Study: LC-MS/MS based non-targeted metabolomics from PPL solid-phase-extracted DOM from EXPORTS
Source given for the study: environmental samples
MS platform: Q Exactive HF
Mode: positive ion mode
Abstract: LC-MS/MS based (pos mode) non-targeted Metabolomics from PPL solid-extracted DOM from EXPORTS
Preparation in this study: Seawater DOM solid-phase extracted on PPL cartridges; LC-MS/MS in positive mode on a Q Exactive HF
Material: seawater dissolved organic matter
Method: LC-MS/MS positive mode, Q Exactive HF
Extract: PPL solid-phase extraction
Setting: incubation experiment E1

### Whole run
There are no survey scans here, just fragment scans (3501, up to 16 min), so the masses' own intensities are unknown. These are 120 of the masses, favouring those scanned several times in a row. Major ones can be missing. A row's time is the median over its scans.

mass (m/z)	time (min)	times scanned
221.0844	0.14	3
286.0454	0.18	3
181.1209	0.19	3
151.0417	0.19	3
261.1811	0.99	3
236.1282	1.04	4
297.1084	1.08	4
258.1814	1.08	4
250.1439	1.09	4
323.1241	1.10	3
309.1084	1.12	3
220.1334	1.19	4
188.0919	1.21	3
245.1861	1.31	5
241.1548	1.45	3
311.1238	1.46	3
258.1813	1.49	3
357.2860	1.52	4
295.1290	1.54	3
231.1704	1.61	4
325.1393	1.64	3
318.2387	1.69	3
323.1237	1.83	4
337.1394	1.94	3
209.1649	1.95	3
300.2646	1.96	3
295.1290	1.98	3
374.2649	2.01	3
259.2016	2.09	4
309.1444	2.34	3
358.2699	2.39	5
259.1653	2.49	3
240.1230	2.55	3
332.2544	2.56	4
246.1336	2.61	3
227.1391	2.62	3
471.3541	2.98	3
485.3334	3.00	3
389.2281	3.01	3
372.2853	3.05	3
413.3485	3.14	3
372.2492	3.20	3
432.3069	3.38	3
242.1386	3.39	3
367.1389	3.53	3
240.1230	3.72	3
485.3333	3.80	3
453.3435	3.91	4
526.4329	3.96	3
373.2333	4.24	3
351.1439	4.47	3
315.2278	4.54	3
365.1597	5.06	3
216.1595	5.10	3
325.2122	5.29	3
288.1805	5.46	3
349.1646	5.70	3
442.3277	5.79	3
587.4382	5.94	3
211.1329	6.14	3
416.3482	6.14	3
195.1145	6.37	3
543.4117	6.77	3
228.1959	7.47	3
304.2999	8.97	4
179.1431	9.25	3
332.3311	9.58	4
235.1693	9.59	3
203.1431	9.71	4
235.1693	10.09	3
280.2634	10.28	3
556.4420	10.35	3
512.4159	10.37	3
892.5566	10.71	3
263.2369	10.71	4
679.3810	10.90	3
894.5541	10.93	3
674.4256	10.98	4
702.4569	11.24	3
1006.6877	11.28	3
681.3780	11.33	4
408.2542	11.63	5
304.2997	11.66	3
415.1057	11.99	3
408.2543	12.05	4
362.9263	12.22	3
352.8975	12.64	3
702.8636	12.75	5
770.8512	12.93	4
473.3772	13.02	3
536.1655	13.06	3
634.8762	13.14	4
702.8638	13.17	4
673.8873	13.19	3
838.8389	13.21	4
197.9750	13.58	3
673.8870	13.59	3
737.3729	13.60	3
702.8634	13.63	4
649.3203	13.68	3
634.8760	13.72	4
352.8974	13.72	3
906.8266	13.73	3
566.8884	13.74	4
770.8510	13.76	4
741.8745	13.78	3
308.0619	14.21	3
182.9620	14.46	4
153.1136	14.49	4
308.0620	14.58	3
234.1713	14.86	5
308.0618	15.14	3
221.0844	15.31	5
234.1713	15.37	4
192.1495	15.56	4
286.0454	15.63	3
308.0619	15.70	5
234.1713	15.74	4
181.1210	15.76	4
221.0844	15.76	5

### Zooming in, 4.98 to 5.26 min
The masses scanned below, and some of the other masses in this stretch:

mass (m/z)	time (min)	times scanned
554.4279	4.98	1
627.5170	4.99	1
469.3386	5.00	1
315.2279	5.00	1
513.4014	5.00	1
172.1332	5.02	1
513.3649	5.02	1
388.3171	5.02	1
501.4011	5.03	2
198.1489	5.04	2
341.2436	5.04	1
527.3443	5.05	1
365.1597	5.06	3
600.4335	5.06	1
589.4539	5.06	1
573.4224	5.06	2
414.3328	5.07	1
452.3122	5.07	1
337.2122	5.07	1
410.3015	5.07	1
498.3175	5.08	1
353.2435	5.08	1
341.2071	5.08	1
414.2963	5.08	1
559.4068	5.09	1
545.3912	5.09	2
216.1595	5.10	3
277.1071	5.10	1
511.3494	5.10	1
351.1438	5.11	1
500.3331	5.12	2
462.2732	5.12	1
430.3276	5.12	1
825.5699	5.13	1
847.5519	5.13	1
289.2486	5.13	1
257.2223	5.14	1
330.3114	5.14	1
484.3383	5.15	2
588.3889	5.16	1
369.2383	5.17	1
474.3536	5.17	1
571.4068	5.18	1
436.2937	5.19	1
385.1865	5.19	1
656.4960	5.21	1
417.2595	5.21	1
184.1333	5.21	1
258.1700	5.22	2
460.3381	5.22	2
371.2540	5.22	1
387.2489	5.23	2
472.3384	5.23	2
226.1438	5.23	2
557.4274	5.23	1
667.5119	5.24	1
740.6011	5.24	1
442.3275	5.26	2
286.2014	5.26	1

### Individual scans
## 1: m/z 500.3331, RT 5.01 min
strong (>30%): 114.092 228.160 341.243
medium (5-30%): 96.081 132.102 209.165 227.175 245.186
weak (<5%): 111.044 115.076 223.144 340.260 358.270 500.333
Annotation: Ion C25H46N3O7+, likely [M+H]+ of C25H45N3O7; structure open. Confidence 0.99.
Possible structures for C25H45N3O7 [M+H]+ (probability):
  COC(=O)CCCCC(=O)NCCCCCC(=O)NCCCCCC(=O)NCCCCCC(=O)O (in silico) (0.13)
  something else (0.87)
Peak formulas, by exact mass:
  500.333 C25H46N3O7+ (precursor)
  341.243 C18H33N2O4+
  340.260 C18H34N3O3+
  245.186 C12H25N2O3+
  228.160 C12H22NO3+
  227.175 C12H23N2O2+
  209.165 C12H21N2O+
  132.102 C6H14NO2+
  114.092 C6H12NO+
  96.081 C6H10N+

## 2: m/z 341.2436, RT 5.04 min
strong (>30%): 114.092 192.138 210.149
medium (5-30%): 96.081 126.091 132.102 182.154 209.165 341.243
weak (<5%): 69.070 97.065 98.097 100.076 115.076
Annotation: Ion C18H33N2O4+, likely [M+H]+ of C18H32N2O4; structure open. Confidence 0.75.
Peak formulas, by exact mass:
  341.243 C18H33N2O4+ (precursor)
  210.149 C12H20NO2+
  209.165 C12H21N2O+
  192.138 C12H18NO+
  182.154 C11H20NO+
  132.102 C6H14NO2+
  126.091 C7H12NO+
  114.092 C6H12NO+
  96.081 C6H10N+
  69.070 C5H9+

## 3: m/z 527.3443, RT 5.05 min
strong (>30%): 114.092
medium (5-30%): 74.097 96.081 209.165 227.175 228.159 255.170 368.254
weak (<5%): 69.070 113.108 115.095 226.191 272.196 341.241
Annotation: Tentative composition C26H47N4O7+. This ion alone may not settle the call. Confidence 0.60.
Peak formulas, by exact mass:
  368.254 C19H34N3O4+
  341.241 C13H33N4O6+
  255.170 C13H23N2O3+
  209.165 C12H21N2O+
  114.092 C6H12NO+
  96.081 C6H10N+
  74.097 C4H12N+

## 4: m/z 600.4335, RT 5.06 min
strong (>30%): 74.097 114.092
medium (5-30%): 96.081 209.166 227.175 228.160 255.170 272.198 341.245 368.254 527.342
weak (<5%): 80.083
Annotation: Small ions: 114.092 C6H12NO+, 96.081 C6H10N+. No formula scored well. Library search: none.

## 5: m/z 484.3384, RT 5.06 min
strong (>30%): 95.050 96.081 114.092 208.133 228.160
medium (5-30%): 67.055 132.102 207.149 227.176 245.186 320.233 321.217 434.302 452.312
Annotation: Ion C25H46N3O6+, likely [M+H]+ of C25H45N3O6; structure open. Confidence 0.85.
Peak formulas, by exact mass:
  452.312 C24H42N3O5+ loss of CH4O
  434.302 C24H40N3O4+
  321.217 C18H29N2O3+
  320.233 C18H30N3O2+
  245.186 C12H25N2O3+
  228.160 C12H22NO3+
  227.176 C12H23N2O2+
  208.133 C12H18NO2+
  207.149 C12H19N2O+
  132.102 C6H14NO2+
  114.092 C6H12NO+
  96.081 C6H10N+
  95.050 C6H7O+
  67.055 C5H7+

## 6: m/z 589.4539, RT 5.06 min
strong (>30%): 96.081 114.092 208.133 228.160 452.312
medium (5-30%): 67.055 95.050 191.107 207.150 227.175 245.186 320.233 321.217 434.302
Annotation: Small ions: 114.092 C6H12NO+, 96.081 C6H10N+, 95.050 C6H7O+. No formula scored well. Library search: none.

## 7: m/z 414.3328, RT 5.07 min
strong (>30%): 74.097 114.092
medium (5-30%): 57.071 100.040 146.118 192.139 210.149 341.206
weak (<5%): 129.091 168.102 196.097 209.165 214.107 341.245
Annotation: Ranked ion formulas (unconfirmed): C22H44N3O4+, score 0.55. If right, neutral C22H43N3O4, [M+H]+. If C22H44N3O4+: fragments: 341.245 C18H33N2O4+, 210.149 C12H20NO2+, 192.139 C12H18NO+, 168.102 C9H14NO2+, 146.118 C7H16NO2+, 114.092 C6H12NO+, 100.040 C4H6NO2+, 74.097 C4H12N+, 57.071 C4H9+. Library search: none.

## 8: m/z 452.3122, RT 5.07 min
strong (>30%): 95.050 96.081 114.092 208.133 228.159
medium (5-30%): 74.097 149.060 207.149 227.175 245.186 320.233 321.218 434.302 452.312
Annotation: The ion is C24H42N3O5+. Confidence 0.97.
Peak formulas, by exact mass:
  452.312 C24H42N3O5+ (precursor)
  434.302 C24H40N3O4+ loss of H2O
  321.218 C18H29N2O3+
  320.233 C18H30N3O2+
  245.186 C12H25N2O3+
  228.159 C12H22NO3+
  227.175 C12H23N2O2+
  208.133 C12H18NO2+
  207.149 C12H19N2O+
  149.060 C9H9O2+
  114.092 C6H12NO+
  96.081 C6H10N+
  95.050 C6H7O+
  74.097 C4H12N+

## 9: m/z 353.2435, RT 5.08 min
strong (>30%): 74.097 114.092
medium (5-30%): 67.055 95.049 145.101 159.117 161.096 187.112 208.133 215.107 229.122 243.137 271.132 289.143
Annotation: Tentative composition C19H33N2O4+. This ion alone may not settle the call. Confidence 0.71.
Peak formulas, by exact mass:
  208.133 C12H18NO2+
  187.112 C13H15O+
  161.096 C11H13O+
  159.117 C12H15+
  145.101 C11H13+
  114.092 C6H12NO+
  95.049 C6H7O+
  74.097 C4H12N+
  67.055 C5H7+

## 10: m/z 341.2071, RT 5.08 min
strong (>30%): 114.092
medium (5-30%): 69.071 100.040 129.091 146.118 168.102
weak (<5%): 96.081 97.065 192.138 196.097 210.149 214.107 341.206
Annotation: The ion is C17H29N2O5+. Confidence 0.96.
Peak formulas, by exact mass:
  341.206 C17H29N2O5+ (precursor)
  168.102 C9H14NO2+
  146.118 C7H16NO2+
  129.091 C7H13O2+
  114.092 C6H12NO+
  100.040 C4H6NO2+
  97.065 C6H9O+
  69.071 C5H9+

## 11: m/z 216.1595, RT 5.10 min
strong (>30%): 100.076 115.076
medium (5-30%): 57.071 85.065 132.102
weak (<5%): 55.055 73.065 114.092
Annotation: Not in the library, but it fragments like Val-C5:0 (CCCCC(=O)NC(C(=O)O)C(C)C) offset by +14.0157 = +CH2. So [M+H]+ of C11H21NO3. Suggests one more CH2 (methylated form or homolog).
Peak formulas, by exact mass:
  132.102 C6H14NO2+ loss of C5H8O
  115.076 C6H11O2+
  114.092 C6H12NO+
  100.076 C5H10NO+
  85.065 C5H9O+
  73.065 C4H9O+
  57.071 C4H9+

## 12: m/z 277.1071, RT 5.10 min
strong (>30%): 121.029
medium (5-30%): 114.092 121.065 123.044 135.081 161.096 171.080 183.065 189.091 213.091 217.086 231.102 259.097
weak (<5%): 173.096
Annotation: Ion C15H17O5+, likely [M+H]+ of C15H16O5; structure open. Confidence 0.91.
Peak formulas, by exact mass:
  259.097 C15H15O4+ loss of H2O
  231.102 C14H15O3+ loss of CH2O2
  217.086 C13H13O3+ loss of C2H4O2
  213.091 C14H13O2+ loss of CH2O2 + H2O
  189.091 C12H13O2+ loss of C3H4O3
  183.065 C9H11O4+ loss of C6H6O
  171.080 C12H11O+
  161.096 C11H13O+
  135.081 C9H11O+
  123.044 C7H7O2+
  121.065 C8H9O+
  121.029 C7H5O2+

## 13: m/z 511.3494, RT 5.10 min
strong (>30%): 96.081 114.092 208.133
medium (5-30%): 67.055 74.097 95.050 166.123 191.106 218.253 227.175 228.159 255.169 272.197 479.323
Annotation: Small ions: 166.123 C10H16NO+, 114.092 C6H12NO+, 96.081 C6H10N+, 95.050 C6H7O+, 74.097 C4H12N+, 67.055 C5H7+. No formula scored well. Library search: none.

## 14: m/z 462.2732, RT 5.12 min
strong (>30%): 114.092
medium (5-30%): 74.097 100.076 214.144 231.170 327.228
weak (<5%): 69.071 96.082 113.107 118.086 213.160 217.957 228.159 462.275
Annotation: Tentative composition C23H41KN3O4+. This ion alone may not settle the call. Confidence 0.52.
Peak formulas, by exact mass:
  462.275 C23H41KN3O4+ (precursor)
  231.170 C11H23N2O3+
  228.159 C12H22NO3+
  214.144 C11H20NO3+
  114.092 C6H12NO+
  100.076 C5H10NO+
  74.097 C4H12N+

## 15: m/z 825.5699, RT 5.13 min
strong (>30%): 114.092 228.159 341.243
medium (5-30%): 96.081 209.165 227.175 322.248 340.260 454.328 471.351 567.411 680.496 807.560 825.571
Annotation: Small ions: 114.092 C6H12NO+, 96.081 C6H10N+. No formula scored well. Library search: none.

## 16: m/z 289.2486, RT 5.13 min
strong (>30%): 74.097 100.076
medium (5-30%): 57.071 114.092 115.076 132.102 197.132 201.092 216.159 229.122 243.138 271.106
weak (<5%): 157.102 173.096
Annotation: Tentative composition C15H33N2O3+. Confidence 0.66.
Peak formulas, by exact mass:
  216.159 C11H22NO3+ loss of C4H11N
  157.102 C12H13+
  132.102 C6H14NO2+
  115.076 C6H11O2+
  114.092 C6H12NO+
  100.076 C5H10NO+
  74.097 C4H12N+
  57.071 C4H9+

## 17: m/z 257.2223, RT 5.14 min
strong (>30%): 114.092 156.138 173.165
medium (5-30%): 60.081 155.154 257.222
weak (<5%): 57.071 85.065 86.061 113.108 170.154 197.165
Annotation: The ion is C14H29N2O2+. Confidence 0.99.
Peak formulas, by exact mass:
  257.222 C14H29N2O2+ (precursor)
  173.165 C9H21N2O+ loss of C5H8O
  156.138 C9H18NO+
  155.154 C9H19N2+
  114.092 C6H12NO+
  60.081 C3H10N+
  57.071 C4H9+

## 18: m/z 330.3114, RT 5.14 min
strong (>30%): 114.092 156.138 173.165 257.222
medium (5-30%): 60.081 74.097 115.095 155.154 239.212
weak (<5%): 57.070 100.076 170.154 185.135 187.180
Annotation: Tentative composition C18H40N3O2+. Confidence 0.77.
Peak formulas, by exact mass:
  257.222 C14H29N2O2+ loss of C4H11N
  173.165 C9H21N2O+
  156.138 C9H18NO+
  155.154 C9H19N2+
  114.092 C6H12NO+
  74.097 C4H12N+
  60.081 C3H10N+
  57.070 C4H9+

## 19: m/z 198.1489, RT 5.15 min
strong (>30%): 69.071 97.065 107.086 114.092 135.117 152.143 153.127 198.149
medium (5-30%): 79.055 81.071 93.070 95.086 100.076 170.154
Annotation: The ion is C11H20NO2+. Confidence 1.00.
Possible structures (probability):
  azacyclododecane-2,12-dione, O=C1CCCCCCCCCC(=O)N1 as [M+H]+ (0.09)
  11-amino-11-oxoundecanoic acid, NC(=O)CCCCCCCCCC(=O)O as [M+H-H2O]+ (in silico) (0.03)
  something else (0.88)
Peak formulas, by exact mass:
  198.149 C11H20NO2+ (precursor)
  170.154 C10H20NO+ loss of CO
  153.127 C10H17O+ loss of CH3NO
  152.143 C10H18N+ loss of CH2O2
  135.117 C10H15+ loss of CH5NO2
  114.092 C6H12NO+ loss of C5H8O
  107.086 C8H11+ loss of C3H9NO2
  100.076 C5H10NO+ loss of C6H10O
  97.065 C6H9O+
  95.086 C7H11+
  93.070 C7H9+
  81.071 C6H9+
  79.055 C6H7+
  69.071 C5H9+

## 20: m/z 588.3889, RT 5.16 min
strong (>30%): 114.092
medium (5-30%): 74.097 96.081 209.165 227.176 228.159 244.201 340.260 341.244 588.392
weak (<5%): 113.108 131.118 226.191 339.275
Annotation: Small ions: 114.092 C6H12NO+, 96.081 C6H10N+. No formula scored well. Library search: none.

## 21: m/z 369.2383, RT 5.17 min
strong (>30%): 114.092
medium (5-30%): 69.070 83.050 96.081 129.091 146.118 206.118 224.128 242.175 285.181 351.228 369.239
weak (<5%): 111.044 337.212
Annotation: The ion is C19H33N2O5+. Confidence 1.00.
Peak formulas, by exact mass:
  369.239 C19H33N2O5+ (precursor)
  285.181 C14H25N2O4+ loss of C5H8O
  242.175 C13H24NO3+
  224.128 C12H18NO3+
  206.118 C12H16NO2+
  146.118 C7H16NO2+
  129.091 C7H13O2+
  114.092 C6H12NO+
  111.044 C6H7O2+
  96.081 C6H10N+
  83.050 C5H7O+
  69.070 C5H9+

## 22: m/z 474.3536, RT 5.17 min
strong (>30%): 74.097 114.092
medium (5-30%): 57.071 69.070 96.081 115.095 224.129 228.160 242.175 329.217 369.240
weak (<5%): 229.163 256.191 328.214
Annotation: Small ions: 114.092 C6H12NO+, 96.081 C6H10N+, 74.097 C4H12N+, 69.070 C5H9+. Ranked ion formulas (unconfirmed): C24H48N3O6+, score 0.32. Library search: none.

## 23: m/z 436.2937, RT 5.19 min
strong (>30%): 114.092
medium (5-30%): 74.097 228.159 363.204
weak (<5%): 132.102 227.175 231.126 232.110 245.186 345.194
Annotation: Small ions: 114.092 C6H12NO+, 74.097 C4H12N+. No formula scored well. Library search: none.

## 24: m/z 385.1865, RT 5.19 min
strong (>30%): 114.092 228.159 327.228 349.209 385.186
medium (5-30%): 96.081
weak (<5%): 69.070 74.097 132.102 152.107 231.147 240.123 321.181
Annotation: Tentative composition C17H31ClN2NaO4+.

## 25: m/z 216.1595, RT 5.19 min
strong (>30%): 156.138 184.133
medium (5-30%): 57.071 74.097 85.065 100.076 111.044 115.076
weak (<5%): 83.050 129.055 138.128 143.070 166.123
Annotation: The ion is C11H22NO3+. Confidence 1.00.
Peak formulas, by exact mass:
  184.133 C10H18NO2+ loss of CH4O
  156.138 C9H18NO+ loss of C2H4O2
  115.076 C6H11O2+
  111.044 C6H7O2+
  100.076 C5H10NO+
  85.065 C5H9O+
  74.097 C4H12N+
  57.071 C4H9+

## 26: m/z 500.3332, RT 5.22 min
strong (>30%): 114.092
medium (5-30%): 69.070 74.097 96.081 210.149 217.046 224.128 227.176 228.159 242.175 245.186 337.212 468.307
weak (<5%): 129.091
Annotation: Ion C25H46N3O7+, likely [M+H]+ of C25H45N3O7; structure open. Confidence 0.95.
Peak formulas, by exact mass:
  468.307 C24H42N3O6+ loss of CH4O
  245.186 C12H25N2O3+
  242.175 C13H24NO3+
  228.159 C12H22NO3+
  227.176 C12H23N2O2+
  224.128 C12H18NO3+
  217.046 C7H9N2O6+
  210.149 C12H20NO2+
  129.091 C7H13O2+
  114.092 C6H12NO+
  96.081 C6H10N+
  74.097 C4H12N+
  69.070 C5H9+

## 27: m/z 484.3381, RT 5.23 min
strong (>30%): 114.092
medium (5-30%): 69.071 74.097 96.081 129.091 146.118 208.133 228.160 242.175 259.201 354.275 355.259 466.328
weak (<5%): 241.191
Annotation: Ion C25H46N3O6+, likely [M+H]+ of C25H45N3O6; structure open. Confidence 0.96.
Peak formulas, by exact mass:
  466.328 C25H44N3O5+ loss of H2O
  355.259 C19H35N2O4+
  259.201 C13H27N2O3+
  242.175 C13H24NO3+
  241.191 C13H25N2O2+
  228.160 C12H22NO3+
  208.133 C12H18NO2+
  146.118 C7H16NO2+
  129.091 C7H13O2+
  114.092 C6H12NO+
  96.081 C6H10N+
  74.097 C4H12N+
  69.071 C5H9+

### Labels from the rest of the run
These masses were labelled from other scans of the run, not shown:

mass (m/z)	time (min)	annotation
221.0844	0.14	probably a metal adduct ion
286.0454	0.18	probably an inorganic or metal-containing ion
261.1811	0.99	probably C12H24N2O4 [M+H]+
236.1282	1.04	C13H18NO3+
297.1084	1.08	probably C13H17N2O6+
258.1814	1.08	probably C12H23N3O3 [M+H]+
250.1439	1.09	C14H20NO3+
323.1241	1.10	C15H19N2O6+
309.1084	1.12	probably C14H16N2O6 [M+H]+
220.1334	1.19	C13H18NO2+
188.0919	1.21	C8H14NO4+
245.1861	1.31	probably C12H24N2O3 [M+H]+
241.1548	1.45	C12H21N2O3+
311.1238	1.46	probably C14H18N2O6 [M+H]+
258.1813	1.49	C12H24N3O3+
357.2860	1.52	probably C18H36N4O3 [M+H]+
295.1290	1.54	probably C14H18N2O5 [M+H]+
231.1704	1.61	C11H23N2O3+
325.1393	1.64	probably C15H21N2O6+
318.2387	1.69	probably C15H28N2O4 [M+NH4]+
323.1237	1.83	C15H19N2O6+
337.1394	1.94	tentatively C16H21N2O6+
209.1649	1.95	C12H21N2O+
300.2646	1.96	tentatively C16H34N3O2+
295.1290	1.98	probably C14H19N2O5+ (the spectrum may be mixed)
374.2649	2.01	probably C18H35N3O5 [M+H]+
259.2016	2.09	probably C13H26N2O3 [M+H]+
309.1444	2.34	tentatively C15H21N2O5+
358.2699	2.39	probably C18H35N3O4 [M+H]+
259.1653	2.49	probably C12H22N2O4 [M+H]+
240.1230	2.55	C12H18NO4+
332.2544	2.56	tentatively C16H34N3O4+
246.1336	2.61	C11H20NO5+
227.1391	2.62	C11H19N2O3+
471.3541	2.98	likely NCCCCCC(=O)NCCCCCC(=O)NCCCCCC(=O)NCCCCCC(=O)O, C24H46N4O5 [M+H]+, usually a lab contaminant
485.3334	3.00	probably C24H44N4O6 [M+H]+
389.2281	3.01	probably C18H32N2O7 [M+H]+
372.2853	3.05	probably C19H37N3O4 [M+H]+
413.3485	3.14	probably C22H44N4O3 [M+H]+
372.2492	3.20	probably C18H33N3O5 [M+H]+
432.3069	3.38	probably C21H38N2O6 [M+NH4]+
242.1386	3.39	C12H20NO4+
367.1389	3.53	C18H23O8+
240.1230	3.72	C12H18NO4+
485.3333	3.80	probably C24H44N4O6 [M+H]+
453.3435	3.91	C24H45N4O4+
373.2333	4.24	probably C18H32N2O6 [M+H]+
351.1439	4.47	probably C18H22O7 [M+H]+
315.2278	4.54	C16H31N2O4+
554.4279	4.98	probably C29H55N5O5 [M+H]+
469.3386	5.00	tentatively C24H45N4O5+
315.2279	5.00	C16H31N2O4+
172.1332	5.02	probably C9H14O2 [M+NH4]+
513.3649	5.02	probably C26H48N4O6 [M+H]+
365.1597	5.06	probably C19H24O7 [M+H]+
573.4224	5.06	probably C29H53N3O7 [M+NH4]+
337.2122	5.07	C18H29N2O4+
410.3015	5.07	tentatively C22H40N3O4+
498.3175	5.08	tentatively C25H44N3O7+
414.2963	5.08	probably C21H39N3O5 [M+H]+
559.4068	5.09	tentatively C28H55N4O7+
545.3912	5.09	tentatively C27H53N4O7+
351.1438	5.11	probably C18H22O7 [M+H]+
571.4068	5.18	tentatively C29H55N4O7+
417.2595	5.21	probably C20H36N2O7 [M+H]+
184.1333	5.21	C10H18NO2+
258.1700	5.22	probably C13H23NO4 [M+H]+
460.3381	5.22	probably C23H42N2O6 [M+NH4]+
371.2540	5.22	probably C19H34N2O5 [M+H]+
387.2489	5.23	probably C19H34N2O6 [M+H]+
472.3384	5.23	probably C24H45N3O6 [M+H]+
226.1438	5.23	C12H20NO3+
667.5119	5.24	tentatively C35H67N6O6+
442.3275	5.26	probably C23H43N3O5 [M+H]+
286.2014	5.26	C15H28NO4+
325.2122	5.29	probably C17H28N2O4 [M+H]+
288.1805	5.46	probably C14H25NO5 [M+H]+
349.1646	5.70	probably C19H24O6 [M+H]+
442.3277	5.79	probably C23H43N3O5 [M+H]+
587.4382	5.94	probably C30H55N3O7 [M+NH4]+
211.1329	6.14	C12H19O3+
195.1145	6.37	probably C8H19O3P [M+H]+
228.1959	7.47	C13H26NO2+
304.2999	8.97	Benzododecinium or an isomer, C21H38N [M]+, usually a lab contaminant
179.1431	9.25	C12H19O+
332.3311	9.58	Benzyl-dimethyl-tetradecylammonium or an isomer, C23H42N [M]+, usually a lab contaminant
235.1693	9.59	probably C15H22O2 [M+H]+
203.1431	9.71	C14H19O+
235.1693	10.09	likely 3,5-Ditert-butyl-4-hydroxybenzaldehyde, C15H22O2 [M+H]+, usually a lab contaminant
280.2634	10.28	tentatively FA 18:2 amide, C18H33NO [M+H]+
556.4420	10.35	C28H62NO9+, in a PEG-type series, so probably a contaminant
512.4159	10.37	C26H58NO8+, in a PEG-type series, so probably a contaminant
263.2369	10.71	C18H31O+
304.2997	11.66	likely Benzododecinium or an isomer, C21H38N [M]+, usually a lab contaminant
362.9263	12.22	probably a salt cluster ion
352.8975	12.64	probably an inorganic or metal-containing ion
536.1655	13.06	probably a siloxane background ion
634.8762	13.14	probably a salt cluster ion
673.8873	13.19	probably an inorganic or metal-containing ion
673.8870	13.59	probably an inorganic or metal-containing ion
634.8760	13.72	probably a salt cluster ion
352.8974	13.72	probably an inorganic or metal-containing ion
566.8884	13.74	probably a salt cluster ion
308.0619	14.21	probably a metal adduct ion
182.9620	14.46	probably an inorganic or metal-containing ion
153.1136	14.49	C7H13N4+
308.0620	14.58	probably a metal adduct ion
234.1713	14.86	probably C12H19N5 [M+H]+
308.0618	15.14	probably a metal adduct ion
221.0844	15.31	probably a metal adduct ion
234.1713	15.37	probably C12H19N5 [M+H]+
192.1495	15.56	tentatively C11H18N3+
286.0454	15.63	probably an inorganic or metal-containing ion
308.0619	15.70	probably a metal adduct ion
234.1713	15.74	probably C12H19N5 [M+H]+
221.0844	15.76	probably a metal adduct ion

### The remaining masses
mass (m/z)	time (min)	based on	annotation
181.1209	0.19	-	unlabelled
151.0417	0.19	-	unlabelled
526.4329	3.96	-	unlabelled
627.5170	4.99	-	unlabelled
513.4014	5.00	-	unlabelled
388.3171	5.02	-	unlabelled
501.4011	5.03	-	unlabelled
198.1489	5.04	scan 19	C11H20NO2+
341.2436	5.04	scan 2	probably C18H32N2O4 [M+H]+
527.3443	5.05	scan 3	tentatively C26H47N4O7+
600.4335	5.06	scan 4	unlabelled
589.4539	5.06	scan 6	unlabelled
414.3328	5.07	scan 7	unlabelled
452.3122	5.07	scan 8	C24H42N3O5+
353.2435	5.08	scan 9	tentatively C19H33N2O4+
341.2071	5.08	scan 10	C17H29N2O5+
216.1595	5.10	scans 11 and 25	probably C11H21NO3 [M+H]+
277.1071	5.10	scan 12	probably C15H16O5 [M+H]+
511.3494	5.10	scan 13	unlabelled
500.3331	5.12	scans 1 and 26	probably C25H45N3O7 [M+H]+
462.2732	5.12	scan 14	tentatively C23H41KN3O4+
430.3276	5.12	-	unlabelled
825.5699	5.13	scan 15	unlabelled
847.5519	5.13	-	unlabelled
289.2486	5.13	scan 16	tentatively C15H33N2O3+
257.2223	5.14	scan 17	C14H29N2O2+
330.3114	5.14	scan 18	tentatively C18H40N3O2+
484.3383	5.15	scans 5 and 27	probably C25H45N3O6 [M+H]+
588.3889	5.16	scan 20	unlabelled
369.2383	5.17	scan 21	C19H33N2O5+
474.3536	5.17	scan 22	unlabelled
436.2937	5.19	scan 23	unlabelled
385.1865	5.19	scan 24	tentatively C17H31ClN2NaO4+
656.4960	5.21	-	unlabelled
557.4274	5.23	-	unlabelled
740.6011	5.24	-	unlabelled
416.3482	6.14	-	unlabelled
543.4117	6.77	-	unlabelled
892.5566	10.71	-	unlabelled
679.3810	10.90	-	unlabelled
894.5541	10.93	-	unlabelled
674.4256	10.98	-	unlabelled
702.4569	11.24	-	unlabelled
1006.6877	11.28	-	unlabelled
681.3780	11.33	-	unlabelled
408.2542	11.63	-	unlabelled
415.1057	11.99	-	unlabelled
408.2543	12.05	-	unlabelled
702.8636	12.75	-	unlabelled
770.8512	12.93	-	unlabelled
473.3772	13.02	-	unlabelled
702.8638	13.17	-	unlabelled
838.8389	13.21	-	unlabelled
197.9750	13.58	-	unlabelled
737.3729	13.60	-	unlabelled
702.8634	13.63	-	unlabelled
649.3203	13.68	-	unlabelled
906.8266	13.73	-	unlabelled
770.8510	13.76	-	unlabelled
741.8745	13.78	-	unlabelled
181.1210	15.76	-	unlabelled